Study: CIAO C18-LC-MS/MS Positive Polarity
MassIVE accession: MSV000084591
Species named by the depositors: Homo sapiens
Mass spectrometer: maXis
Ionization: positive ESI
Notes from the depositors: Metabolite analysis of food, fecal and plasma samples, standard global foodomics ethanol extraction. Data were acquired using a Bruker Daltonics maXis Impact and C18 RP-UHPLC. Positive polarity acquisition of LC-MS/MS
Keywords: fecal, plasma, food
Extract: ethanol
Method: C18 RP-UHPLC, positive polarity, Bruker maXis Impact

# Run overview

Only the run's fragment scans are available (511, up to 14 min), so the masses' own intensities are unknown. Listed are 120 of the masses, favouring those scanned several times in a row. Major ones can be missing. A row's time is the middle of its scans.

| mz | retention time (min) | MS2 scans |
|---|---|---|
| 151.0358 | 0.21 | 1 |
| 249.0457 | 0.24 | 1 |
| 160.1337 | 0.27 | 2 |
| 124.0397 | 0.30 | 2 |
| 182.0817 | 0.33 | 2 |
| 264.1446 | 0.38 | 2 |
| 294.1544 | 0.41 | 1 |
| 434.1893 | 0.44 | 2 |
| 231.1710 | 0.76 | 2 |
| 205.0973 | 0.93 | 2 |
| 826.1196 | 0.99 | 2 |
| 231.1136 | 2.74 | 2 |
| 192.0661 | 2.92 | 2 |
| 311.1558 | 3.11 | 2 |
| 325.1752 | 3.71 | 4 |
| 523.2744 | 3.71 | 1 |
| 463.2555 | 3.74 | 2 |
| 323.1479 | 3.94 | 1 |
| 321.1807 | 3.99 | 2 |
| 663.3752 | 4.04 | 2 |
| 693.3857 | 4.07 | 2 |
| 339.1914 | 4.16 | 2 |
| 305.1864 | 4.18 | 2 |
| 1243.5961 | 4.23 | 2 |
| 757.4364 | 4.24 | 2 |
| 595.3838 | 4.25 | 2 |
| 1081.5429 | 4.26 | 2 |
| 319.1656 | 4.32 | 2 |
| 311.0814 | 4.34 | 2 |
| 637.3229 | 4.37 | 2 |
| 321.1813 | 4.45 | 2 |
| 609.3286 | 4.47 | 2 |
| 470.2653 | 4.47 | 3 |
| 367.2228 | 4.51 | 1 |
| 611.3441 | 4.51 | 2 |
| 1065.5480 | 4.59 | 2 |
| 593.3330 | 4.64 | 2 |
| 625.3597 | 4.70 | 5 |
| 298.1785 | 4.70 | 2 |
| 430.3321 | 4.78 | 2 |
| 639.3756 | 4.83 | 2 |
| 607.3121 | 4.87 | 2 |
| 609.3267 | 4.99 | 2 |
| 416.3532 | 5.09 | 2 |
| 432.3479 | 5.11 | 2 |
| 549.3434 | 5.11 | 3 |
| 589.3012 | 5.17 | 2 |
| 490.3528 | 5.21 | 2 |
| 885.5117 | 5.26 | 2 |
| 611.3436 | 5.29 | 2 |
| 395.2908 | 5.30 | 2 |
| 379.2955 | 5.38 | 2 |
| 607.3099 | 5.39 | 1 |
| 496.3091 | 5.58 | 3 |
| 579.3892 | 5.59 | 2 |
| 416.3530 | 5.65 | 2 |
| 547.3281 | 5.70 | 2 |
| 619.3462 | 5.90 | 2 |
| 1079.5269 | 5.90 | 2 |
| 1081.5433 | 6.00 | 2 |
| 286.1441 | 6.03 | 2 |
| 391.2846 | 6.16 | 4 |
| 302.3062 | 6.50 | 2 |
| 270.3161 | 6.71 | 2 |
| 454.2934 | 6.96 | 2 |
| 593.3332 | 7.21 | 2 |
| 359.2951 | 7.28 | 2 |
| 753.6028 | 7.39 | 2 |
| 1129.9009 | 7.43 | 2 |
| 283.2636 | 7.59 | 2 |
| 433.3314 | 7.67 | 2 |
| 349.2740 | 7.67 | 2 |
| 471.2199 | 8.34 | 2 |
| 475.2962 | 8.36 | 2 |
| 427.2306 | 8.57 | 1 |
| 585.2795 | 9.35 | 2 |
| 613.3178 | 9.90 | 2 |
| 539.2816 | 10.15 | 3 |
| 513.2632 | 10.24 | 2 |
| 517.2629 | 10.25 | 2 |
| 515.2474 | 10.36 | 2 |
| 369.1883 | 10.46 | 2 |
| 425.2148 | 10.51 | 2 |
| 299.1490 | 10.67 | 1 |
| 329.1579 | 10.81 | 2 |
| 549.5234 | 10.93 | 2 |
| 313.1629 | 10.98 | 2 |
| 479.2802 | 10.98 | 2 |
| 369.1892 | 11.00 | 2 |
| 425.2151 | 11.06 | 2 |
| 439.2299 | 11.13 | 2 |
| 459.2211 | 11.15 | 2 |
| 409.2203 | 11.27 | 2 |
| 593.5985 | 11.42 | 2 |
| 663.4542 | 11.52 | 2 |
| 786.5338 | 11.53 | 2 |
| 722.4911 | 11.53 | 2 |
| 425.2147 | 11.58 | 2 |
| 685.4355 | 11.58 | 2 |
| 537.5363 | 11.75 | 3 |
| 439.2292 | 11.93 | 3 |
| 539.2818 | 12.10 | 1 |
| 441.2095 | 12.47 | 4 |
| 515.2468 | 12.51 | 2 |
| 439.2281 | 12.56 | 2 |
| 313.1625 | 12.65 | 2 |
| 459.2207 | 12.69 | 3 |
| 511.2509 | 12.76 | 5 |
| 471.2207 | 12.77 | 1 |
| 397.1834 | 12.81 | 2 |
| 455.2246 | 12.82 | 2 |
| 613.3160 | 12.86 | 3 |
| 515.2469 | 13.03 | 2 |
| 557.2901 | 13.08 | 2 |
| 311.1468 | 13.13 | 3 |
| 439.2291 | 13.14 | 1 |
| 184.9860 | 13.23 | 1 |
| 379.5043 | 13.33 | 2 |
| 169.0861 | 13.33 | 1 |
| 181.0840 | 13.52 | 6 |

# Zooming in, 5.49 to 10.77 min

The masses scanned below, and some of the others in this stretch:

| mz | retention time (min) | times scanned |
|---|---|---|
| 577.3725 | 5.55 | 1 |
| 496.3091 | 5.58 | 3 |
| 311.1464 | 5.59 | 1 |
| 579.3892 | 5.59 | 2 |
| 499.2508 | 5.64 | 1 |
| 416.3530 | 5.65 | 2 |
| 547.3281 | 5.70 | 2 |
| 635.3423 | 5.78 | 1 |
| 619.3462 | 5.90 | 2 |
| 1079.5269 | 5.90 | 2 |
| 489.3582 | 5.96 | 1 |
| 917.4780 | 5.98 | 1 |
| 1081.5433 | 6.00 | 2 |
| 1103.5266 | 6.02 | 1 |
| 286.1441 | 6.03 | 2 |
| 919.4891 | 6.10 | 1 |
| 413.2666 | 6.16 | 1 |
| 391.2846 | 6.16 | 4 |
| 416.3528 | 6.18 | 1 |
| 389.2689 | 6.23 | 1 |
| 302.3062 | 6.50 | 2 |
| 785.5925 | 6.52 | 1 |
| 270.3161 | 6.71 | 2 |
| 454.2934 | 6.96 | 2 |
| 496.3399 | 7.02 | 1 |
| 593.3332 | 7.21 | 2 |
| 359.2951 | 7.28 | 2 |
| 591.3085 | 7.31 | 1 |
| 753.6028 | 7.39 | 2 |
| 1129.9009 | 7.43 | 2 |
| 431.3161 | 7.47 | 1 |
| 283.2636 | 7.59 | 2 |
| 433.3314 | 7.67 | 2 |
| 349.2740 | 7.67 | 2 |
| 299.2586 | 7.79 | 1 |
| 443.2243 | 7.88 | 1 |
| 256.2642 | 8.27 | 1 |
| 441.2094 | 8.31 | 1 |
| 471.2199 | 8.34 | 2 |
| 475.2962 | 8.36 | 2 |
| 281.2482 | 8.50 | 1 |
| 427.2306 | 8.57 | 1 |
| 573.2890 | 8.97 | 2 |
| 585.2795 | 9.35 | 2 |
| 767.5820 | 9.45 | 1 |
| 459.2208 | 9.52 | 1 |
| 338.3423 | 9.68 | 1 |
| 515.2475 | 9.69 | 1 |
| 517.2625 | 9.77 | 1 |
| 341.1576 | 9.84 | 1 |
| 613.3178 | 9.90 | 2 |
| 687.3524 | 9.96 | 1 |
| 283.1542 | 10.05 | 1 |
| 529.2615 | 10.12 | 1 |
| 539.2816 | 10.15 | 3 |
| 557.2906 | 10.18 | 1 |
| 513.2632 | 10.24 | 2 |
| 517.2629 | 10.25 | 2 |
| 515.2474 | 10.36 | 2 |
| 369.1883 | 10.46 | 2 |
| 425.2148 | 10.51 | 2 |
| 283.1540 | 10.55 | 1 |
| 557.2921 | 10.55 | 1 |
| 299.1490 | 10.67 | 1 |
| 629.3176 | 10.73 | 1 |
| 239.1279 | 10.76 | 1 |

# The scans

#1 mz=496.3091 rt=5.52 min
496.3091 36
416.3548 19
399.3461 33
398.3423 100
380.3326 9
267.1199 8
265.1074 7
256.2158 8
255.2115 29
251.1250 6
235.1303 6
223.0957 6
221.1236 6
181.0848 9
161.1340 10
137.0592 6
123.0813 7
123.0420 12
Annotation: Best ion formula, uncertain: C27H46NO5S+. Likely class: Steroids and steroid derivatives.
Annotated peaks:
  255.2115: C19H27+
  265.1074: C14H17O5+
  267.1199: C18H19S+
  398.3423: C27H44NO+ (loss of H2O4S)
  416.3548: C27H46NO2+ (loss of SO3)
  496.3091: precursor
Structure candidates for C27H45NO5S [M+H]+, most likely first:
  CC(C)CCCC(C)C1CCC2C3CC(=NO)C4=CC(OS(=O)(=O)O)CCC4(C)C3CCC12C (0.21)
  other (0.79)

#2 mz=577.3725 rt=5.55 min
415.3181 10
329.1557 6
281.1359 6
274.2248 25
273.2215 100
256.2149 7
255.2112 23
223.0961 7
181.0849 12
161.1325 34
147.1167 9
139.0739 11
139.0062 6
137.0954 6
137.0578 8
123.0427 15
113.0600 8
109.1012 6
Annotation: By mass alone: 161.1325 C12H17+, 147.1167 C11H15+, 113.0600 C6H9O2+, 109.1012 C8H13+.

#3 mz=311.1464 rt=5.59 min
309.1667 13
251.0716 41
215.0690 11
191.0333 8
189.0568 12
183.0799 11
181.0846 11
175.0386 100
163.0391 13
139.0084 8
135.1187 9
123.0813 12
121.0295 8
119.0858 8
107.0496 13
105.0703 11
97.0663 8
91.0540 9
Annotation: Best ion formula, uncertain: C14H24NaO6+. This spectrum alone may not be enough to confirm it. Much of the strong signal is not assigned to this ion.

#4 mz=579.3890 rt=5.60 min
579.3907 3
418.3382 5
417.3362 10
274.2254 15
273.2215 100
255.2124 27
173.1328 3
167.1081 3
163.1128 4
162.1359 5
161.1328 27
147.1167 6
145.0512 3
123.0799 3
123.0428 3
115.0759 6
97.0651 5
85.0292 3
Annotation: Likely Timosaponin a1, CC1CCC2(OC1)OC1CC3C4CCC5CC(OC6OC(CO)C(O)C(O)C6O)CCC5(C)C4CCC3(C)C1C2C or a close isomer (C33H54O8, [M+H]+).
Annotated peaks:
  97.0651: C6H9O+
  115.0759: C6H11O2+
  147.1167: C11H15+
  161.1328: C12H17+
  163.1128: C11H15O+
  255.2124: C19H27+
  273.2215: C19H29O+
  417.3362: C27H45O3+
  579.3907: precursor
Structure candidates, most likely first:
  Timosaponin a1, CC1CCC2(OC1)OC1CC3C4CCC5CC(OC6OC(CO)C(O)C(O)C6O)CCC5(C)C4CCC3(C)C1C2C as [M+H]+ (0.48)
  Asparagoside B, CC(CCC1(O)OC2CC3C4CCC5CC(O)CCC5(C)C4CCC3(C)C2C1C)COC1OC(CO)C(O)C(O)C1O as [M+H-H2O]+ (0.05)
  CC1CCC2(OC1)OC1CC3C4CCC5CC(OC(O)C(O)=C(O)C(O)CCO)CCC5(C)C4CCC3(C)C1C2C as [M+H]+ (0.03)
  other (0.44)

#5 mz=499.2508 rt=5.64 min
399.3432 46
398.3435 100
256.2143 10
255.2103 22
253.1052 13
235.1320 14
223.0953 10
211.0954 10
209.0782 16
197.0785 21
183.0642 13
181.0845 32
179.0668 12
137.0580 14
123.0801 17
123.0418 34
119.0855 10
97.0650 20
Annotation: By mass alone: 119.0855 C9H11+.

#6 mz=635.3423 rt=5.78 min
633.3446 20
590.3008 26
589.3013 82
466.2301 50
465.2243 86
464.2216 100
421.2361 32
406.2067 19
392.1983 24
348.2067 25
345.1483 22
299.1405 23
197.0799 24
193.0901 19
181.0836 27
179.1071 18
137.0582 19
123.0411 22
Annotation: Precursor loses C2H6O to 589.3013.

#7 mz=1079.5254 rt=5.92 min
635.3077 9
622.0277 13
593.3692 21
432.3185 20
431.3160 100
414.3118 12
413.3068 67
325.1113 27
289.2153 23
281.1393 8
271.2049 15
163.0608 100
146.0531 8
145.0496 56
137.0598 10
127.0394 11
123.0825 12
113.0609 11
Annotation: Ion formula C51H83O24+; adduct and structure open. Likely class: Steroids and steroid derivatives.
Annotated peaks:
  113.0609: C6H9O2+
  127.0394: C6H7O3+
  145.0496: C6H9O4+
  163.0608: C6H11O5+
  271.2049: C19H27O+
  281.1393: C15H21O5+
  413.3068: C27H41O3+
  431.3160: C27H43O4+
  635.3077: C33H47O12+

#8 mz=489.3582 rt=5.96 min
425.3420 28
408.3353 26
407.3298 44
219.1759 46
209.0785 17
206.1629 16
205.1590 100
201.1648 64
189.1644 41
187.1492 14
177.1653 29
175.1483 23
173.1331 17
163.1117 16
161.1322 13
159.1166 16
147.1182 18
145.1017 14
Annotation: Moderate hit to euscaphic acid, CC1CCC2(C(=O)O)CCC3(C)C(=CCC4C5(C)CC(O)C(O)C(C)(C)C5CCC43C)C2C1(C)O; C30H48O5 as [M+H]+. The formula is firmer than the structure. Could also be arjunic acid (CC1(C)CCC2(C(=O)O)CCC3(C)C(=CCC4C5(C)CC(O)C(O)C(C)(C)C5CCC43C)C2C1O). Belongs to Lipids and lipid-like molecules > Prenol lipids.
Annotated peaks:
  145.1017: C11H13+
  159.1166: C12H15+
  161.1322: C12H17+
  163.1117: C11H15O+
  173.1331: C13H17+
  175.1483: C13H19+
  187.1492: C14H19+
  189.1644: C14H21+
  201.1648: C15H21+
  205.1590: C14H21O+
  219.1759: C15H23O+
  407.3298: C29H43O+
  425.3420: C29H45O2+ (loss of CH2O2 + H2O)

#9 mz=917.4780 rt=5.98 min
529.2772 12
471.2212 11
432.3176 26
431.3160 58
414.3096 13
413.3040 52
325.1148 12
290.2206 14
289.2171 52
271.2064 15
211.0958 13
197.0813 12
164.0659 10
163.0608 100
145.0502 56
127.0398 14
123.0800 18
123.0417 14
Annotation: Best ion formula, uncertain: C45H73O19+.
Annotated peaks:
  127.0398: C6H7O3+
  145.0502: C6H9O4+
  163.0608: C6H11O5+
  271.2064: C19H27O+
  289.2171: C19H29O2+
  325.1148: C12H21O10+
  413.3040: C27H41O3+
  431.3160: C27H43O4+
  471.2212: C23H35O10+

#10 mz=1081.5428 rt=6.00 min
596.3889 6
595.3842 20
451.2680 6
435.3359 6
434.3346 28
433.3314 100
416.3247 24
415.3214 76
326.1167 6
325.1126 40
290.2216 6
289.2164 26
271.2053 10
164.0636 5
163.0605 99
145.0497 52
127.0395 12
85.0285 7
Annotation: Ion formula C51H85O24+; adduct and structure open. Likely class: Steroids and steroid derivatives.
Annotated peaks:
  85.0285: C4H5O2+
  127.0395: C6H7O3+
  145.0497: C6H9O4+
  163.0605: C6H11O5+
  271.2053: C19H27O+
  289.2164: C19H29O2+
  325.1126: C12H21O10+
  415.3214: C27H43O3+
  433.3314: C27H45O4+
  451.2680: C25H39O7+
  595.3842: C33H55O9+

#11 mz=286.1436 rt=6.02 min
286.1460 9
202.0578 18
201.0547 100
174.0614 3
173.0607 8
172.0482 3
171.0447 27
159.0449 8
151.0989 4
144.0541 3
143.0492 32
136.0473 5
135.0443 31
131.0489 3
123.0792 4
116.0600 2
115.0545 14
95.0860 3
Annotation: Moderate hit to Piperine, O=C(C=CC=Cc1ccc2c(c1)OCO2)N1CCCCC1; C17H19NO3 as [M+H]+. The formula is firmer than the structure. Belongs to Alkaloids and derivatives.
Annotated peaks:
  115.0545: C9H7+
  131.0489: C9H7O+
  135.0443: C8H7O2+
  143.0492: C10H7O+
  159.0449: C10H7O2+
  171.0447: C11H7O2+
  173.0607: C11H9O2+
  201.0547: C12H9O3+ (loss of C5H11N)
  286.1460: precursor

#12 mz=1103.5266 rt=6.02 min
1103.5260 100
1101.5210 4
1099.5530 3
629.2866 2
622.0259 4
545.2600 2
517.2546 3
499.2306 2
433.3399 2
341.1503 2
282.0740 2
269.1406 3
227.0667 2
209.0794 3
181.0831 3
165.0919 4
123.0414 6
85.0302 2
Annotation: Ion formula C51H84NaO24+; adduct and structure open. Likely class: Steroids and steroid derivatives. Another ion of the same compound would help confirm this.
Annotated peaks:
  165.0919: C10H13O2+
  282.0740: C13H14O7+•
  622.0259: C19H19NaO22+•
  629.2866: C23H49O19+

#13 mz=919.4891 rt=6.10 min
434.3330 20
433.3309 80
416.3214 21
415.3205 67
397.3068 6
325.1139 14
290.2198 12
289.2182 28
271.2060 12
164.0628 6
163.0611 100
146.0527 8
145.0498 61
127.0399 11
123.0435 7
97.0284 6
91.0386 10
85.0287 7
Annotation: C45H75O19+; most likely C45H74O19 as [M+H]+. No structure assigned. Likely class: Steroids and steroid derivatives.
Annotated peaks:
  85.0287: C4H5O2+
  91.0386: C3H7O3+
  97.0284: C5H5O2+
  127.0399: C6H7O3+
  145.0498: C6H9O4+
  163.0611: C6H11O5+
  271.2060: C19H27O+
  289.2182: C19H29O2+
  325.1139: C12H21O10+
  415.3205: C27H43O3+
  433.3309: C27H45O4+
Structure candidates for C45H74O19 [M+H]+, most likely first:
  CC1=C(CCC(C)COC2OC(CO)C(O)C(O)C2O)OC2CC3C4CCC5CC(OC6OC(CO)C(O)C(O)C6OC6OC(CO)C(O)C(O)C6O)C(O)CC5(C)C4CCC3(C)C12 (0.04)
  CC1CCC2(OC1)OC1CC3C4CCC5CC(OC6OC(CO)C(O)C(OC7OC(CO)C(O)C(O)C7OC7OC(CO)C(O)C(O)C7O)C6O)C(O)CC5(C)C4CCC3(C)C1C2C (0.04)
  CC1CCC2(OC1)OC1CC3C4CCC5CC(OC6OC(CO)C(OC7OC(CO)C(O)C(O)C7O)C(O)C6OC6OC(CO)C(O)C(O)C6O)C(O)CC5(C)C4CCC3(C)C1C2C (0.03)
  other (0.89)

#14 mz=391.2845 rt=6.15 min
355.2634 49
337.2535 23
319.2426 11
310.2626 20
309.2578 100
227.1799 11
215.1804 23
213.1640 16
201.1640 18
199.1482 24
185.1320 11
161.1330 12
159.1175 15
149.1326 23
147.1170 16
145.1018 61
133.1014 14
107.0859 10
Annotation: Level 2: 12-Ketolithocholic acid | C24H38O4 | [M+H]+ | CC(CCC(=O)O)C1CCC2C3CCC4CC(O)CCC4(C)C3CC(=O)C12C. Compound class: Steroids and steroid derivatives.
Annotated peaks:
  107.0859: C8H11+
  133.1014: C10H13+
  145.1018: C11H13+
  147.1170: C11H15+
  149.1326: C11H17+
  159.1175: C12H15+
  161.1330: C12H17+
  185.1320: C14H17+
  199.1482: C15H19+
  201.1640: C15H21+
  213.1640: C16H21+
  215.1804: C16H23+
  227.1799: C17H23+
  309.2578: C23H33+
  319.2426: C24H31+
  337.2535: C24H33O+ (loss of 3 H2O)
  355.2634: C24H35O2+ (loss of 2 H2O)

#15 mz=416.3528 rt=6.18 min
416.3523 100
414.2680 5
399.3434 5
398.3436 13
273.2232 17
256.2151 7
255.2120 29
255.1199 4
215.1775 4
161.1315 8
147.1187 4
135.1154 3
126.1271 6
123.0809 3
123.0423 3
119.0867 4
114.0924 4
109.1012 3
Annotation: Likely Tomatidine, CC1CCC2(NC1)OC1CC3C4CCC5CC(O)CCC5(C)C4CCC3(C)C1C2C (C27H45NO2, [M+H]+). Likely class: Steroids and steroid derivatives. This scan alone may not settle the call.
Annotated peaks:
  109.1012: C8H13+
  114.0924: C6H12NO+
  119.0867: C9H11+
  126.1271: C8H16N+
  255.2120: C19H27+
  273.2232: C19H29O+
  398.3436: C27H44NO+ (loss of H2O)
  416.3523: precursor
Structure candidates for C27H45NO2 [M+H]+, most likely first:
  Tomatidine, CC1CCC2(NC1)OC1CC3C4CCC5CC(O)CCC5(C)C4CCC3(C)C1C2C (0.85)
  other (0.15)

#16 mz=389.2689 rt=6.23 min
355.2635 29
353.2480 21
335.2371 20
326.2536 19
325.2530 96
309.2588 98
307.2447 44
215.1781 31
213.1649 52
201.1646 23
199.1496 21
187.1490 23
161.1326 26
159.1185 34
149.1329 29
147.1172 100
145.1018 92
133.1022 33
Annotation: Ion formula C24H37O4+; adduct and structure open. Likely class: Steroids and steroid derivatives.
Annotated peaks:
  133.1022: C10H13+
  145.1018: C11H13+
  147.1172: C11H15+
  149.1329: C11H17+
  161.1326: C12H17+
  187.1490: C14H19+
  199.1496: C15H19+
  201.1646: C15H21+
  213.1649: C16H21+
  309.2588: C23H33+ (loss of CH4O4)
  325.2530: C23H33O+ (loss of CH2O2 + H2O)
  335.2371: C24H31O+ (loss of 3 H2O)
  353.2480: C24H33O2+ (loss of 2 H2O)

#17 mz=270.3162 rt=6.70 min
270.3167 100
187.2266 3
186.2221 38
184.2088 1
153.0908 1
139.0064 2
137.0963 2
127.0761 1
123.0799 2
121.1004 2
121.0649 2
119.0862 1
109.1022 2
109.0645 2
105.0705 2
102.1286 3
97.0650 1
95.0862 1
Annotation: Ion formula C18H40N+; adduct and structure open. Likely class: Organonitrogen compounds.
Annotated peaks:
  102.1286: C6H16N+
  186.2221: C12H28N+ (loss of C6H12)
  270.3167: precursor

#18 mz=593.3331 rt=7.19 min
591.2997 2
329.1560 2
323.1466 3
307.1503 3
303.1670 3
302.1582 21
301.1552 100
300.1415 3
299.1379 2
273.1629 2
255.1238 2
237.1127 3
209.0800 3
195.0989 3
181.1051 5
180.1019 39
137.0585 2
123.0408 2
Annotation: C33H45N4O6+; most likely C33H44N4O6 as [M+H]+. No structure assigned. Likely class: Tetrapyrroles and derivatives.
Annotated peaks:
  180.1019: C10H14NO2+
  301.1552: C17H21N2O3+
Structure candidates for C33H44N4O6 [M+H]+, most likely first:
  Urobilinogen, CCC1=C(C)C(Cc2[nH]c(Cc3[nH]c(CC4NC(=O)C(C)=C4CC)c(C)c3CCC(=O)O)c(CCC(=O)O)c2C)NC1=O (0.45)
  other (0.55)

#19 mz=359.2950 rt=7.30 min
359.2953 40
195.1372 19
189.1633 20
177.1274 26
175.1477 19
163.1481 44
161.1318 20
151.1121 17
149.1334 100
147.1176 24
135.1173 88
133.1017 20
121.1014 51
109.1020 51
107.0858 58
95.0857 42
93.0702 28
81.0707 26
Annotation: [M+H-H2O]+ of Lithocholic acid (C24H40O3); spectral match. CC(CCC(=O)O)C1CCC2C3CCC4CC(O)CCC4(C)C3CCC12C Isomers are not excluded. Belongs to Steroids and steroid derivatives.
Annotated peaks:
  81.0707: C6H9+
  93.0702: C7H9+
  95.0857: C7H11+
  107.0858: C8H11+
  109.1020: C8H13+
  121.1014: C9H13+
  133.1017: C10H13+
  135.1173: C10H15+
  147.1176: C11H15+
  149.1334: C11H17+
  151.1121: C10H15O+
  163.1481: C12H19+
  175.1477: C13H19+
  177.1274: C12H17O+
  189.1633: C14H21+
  359.2953: precursor

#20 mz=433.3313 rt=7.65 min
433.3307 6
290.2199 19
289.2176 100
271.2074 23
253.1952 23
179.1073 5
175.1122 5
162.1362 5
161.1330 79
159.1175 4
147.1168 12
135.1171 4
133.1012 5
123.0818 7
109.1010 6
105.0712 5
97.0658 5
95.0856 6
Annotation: Likely Chlorogenin, CC1CCC2(OC1)OC1CC3C4CC(O)C5CC(O)CCC5(C)C4CCC3(C)C1C2C or a close isomer (C27H44O4, [M+H]+). Likely class: Prenol lipids.
Annotated peaks:
  95.0856: C7H11+
  97.0658: C6H9O+
  109.1010: C8H13+
  133.1012: C10H13+
  135.1171: C10H15+
  147.1168: C11H15+
  159.1175: C12H15+
  161.1330: C12H17+
  175.1122: C12H15O+
  179.1073: C11H15O2+
  271.2074: C19H27O+
  289.2176: C19H29O2+
  433.3307: precursor

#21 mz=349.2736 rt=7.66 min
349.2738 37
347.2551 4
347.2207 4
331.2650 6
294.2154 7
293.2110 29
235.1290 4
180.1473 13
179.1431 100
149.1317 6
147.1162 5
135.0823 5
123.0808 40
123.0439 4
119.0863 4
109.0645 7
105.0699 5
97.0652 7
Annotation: Ion formula C22H37O3+; adduct and structure open. This scan alone may not settle the call.
Annotated peaks:
  97.0652: C6H9O+
  105.0699: C8H9+
  109.0645: C7H9O+
  179.1431: C12H19O+
  293.2110: C18H29O3+ (loss of C4H8)
  331.2650: C22H35O2+ (loss of H2O)
  349.2738: precursor

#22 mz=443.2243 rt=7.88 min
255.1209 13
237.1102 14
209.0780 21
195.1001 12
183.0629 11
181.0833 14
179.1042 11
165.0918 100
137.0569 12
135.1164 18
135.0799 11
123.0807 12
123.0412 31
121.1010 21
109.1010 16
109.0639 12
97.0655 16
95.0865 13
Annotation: By mass alone: 135.1164 C10H15+, 121.1010 C9H13+, 109.1010 C8H13+, 97.0655 C6H9O+, 95.0865 C7H11+.

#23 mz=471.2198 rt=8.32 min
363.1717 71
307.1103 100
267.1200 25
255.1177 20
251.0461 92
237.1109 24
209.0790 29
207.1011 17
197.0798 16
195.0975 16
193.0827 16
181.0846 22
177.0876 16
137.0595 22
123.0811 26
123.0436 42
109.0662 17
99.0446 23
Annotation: By mass alone: 99.0446 C5H7O2+.

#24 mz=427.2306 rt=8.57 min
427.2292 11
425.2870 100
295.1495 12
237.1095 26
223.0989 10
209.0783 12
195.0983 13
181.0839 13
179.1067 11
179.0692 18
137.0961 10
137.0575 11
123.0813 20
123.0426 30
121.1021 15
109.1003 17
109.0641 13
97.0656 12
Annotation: Best ion formula, uncertain: C20H36NaO8+. This spectrum alone may not be enough to confirm it.
Annotated peaks:
  97.0656: C6H9O+
  109.0641: C7H9O+
  121.1021: C9H13+
  137.0961: C9H13O+
  179.0692: C8H12NaO3+
  179.1067: C11H15O2+
  427.2292: precursor

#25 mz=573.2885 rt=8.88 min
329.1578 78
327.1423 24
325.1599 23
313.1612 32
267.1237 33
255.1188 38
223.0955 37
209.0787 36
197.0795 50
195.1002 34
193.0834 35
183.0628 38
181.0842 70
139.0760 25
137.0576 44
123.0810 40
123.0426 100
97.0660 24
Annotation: No confident match or formula.

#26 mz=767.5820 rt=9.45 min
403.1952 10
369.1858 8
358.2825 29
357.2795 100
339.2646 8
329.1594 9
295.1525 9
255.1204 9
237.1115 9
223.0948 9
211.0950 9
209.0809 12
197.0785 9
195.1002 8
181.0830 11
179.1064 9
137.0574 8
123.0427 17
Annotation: Best ion formula, uncertain: C48H79O7+. Likely class: Steroids and steroid derivatives.
Annotated peaks:
  179.1064: C11H15O2+
  329.1594: C16H25O7+
  357.2795: C24H37O2+
  369.1858: C26H25O2+

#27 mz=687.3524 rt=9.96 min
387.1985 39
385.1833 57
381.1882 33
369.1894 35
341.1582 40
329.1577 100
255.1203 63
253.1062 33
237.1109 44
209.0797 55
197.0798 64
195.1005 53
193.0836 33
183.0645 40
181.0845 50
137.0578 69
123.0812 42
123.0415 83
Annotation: Formula candidates: C39H52NaO9+, score 0.09.

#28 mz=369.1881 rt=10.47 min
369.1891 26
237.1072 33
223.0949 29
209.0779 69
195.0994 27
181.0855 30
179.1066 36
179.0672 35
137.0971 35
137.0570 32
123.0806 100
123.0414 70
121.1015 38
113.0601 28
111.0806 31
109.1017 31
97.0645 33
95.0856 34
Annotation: C17H30NaO7+; most likely C17H30O7 as [M+Na]+. No structure assigned.
Annotated peaks:
  95.0856: C7H11+
  97.0645: C6H9O+
  109.1017: C8H13+
  111.0806: C7H11O+
  113.0601: C6H9O2+
  121.1015: C9H13+
  137.0971: C9H13O+
  179.1066: C11H15O2+
  223.0949: C10H16NaO4+
  369.1891: precursor

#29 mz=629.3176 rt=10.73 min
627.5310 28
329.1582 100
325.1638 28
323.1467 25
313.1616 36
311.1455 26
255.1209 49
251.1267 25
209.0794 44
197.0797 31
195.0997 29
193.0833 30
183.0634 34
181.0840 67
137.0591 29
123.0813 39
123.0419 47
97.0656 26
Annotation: By mass alone: 97.0656 C6H9O+.

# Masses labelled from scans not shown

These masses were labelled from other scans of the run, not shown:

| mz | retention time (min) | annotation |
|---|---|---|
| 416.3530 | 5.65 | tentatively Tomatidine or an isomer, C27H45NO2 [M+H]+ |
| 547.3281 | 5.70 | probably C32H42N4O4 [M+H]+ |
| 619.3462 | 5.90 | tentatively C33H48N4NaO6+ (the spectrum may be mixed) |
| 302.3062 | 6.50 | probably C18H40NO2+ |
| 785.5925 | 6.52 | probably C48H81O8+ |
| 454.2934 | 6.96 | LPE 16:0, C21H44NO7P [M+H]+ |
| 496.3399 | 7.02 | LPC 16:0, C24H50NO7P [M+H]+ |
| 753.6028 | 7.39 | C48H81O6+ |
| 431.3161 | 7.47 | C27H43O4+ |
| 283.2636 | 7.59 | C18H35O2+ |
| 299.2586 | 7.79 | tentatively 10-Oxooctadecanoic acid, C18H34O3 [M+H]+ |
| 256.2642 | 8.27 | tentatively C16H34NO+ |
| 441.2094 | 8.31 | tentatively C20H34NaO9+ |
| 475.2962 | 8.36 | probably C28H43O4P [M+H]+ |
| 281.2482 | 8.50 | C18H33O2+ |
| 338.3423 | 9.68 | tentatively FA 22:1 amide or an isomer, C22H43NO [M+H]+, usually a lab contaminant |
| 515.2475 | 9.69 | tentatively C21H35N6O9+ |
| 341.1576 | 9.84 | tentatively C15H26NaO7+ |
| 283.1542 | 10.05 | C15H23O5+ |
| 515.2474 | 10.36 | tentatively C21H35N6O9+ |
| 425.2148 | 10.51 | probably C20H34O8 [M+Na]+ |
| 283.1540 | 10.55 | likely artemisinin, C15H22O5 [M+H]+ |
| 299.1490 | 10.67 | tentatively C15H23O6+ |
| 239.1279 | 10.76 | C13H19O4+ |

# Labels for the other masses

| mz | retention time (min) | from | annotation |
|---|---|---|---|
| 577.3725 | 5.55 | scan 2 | unassigned |
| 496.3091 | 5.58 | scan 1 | tentatively C27H46NO5S+ |
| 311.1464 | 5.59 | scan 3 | tentatively C14H24NaO6+ (the spectrum may be mixed) |
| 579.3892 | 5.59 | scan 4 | likely Timosaponin a1 or an isomer, C33H54O8 [M+H]+ |
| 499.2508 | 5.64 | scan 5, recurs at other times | unassigned (perhaps background, or a peak's tail) |
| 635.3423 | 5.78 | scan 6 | unassigned |
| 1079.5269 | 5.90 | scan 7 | C51H83O24+ |
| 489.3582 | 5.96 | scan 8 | tentatively euscaphic acid or an isomer, C30H48O5 [M+H]+ |
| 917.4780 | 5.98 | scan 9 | tentatively C45H73O19+ |
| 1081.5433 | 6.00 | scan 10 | C51H85O24+ |
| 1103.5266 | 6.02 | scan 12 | probably C51H84NaO24+ |
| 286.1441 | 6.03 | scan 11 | tentatively Piperine or an isomer, C17H19NO3 [M+H]+ |
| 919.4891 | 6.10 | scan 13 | probably C45H74O19 [M+H]+ |
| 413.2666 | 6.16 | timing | probably [M+Na]+ of the molecule that gives 391.2846 (putatively 12-Ketolithocholic acid) |
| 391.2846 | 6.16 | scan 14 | putatively 12-Ketolithocholic acid, C24H38O4 [M+H]+ |
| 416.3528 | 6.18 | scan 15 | likely Tomatidine, C27H45NO2 [M+H]+ |
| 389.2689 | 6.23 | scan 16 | C24H37O4+ |
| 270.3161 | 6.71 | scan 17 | C18H40N+ |
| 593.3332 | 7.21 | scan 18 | probably C33H44N4O6 [M+H]+ |
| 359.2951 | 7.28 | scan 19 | putatively Lithocholic acid, C24H40O3 [M+H-H2O]+ |
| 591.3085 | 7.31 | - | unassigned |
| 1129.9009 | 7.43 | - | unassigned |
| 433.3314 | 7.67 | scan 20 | likely Chlorogenin or an isomer, C27H44O4 [M+H]+ |
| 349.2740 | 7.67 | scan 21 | probably C22H37O3+ |
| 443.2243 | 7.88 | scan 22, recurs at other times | unassigned (perhaps background, or a peak's tail) |
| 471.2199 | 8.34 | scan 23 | unassigned |
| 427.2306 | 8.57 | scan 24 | tentatively C20H36NaO8+ |
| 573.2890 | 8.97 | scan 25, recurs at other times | unassigned (perhaps background, or a peak's tail) |
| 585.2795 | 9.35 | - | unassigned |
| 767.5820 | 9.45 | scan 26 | tentatively C48H79O7+ |
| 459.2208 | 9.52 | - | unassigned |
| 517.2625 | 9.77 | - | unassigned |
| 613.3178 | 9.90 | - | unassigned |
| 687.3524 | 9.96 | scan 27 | unassigned |
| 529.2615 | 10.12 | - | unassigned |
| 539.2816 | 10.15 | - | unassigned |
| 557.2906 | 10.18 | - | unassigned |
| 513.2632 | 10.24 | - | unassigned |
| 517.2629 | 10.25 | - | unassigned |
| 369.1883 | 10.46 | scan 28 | probably C17H30O7 [M+Na]+ |
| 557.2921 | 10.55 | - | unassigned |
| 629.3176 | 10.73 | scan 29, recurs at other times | unassigned (perhaps background, or a peak's tail) |

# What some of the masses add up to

- At 6.16 min, 2 masses probably come from one molecule, putatively 12-Ketolithocholic acid (C24H38O4): 391.2846 [M+H]+ and 413.2666 [M+Na]+.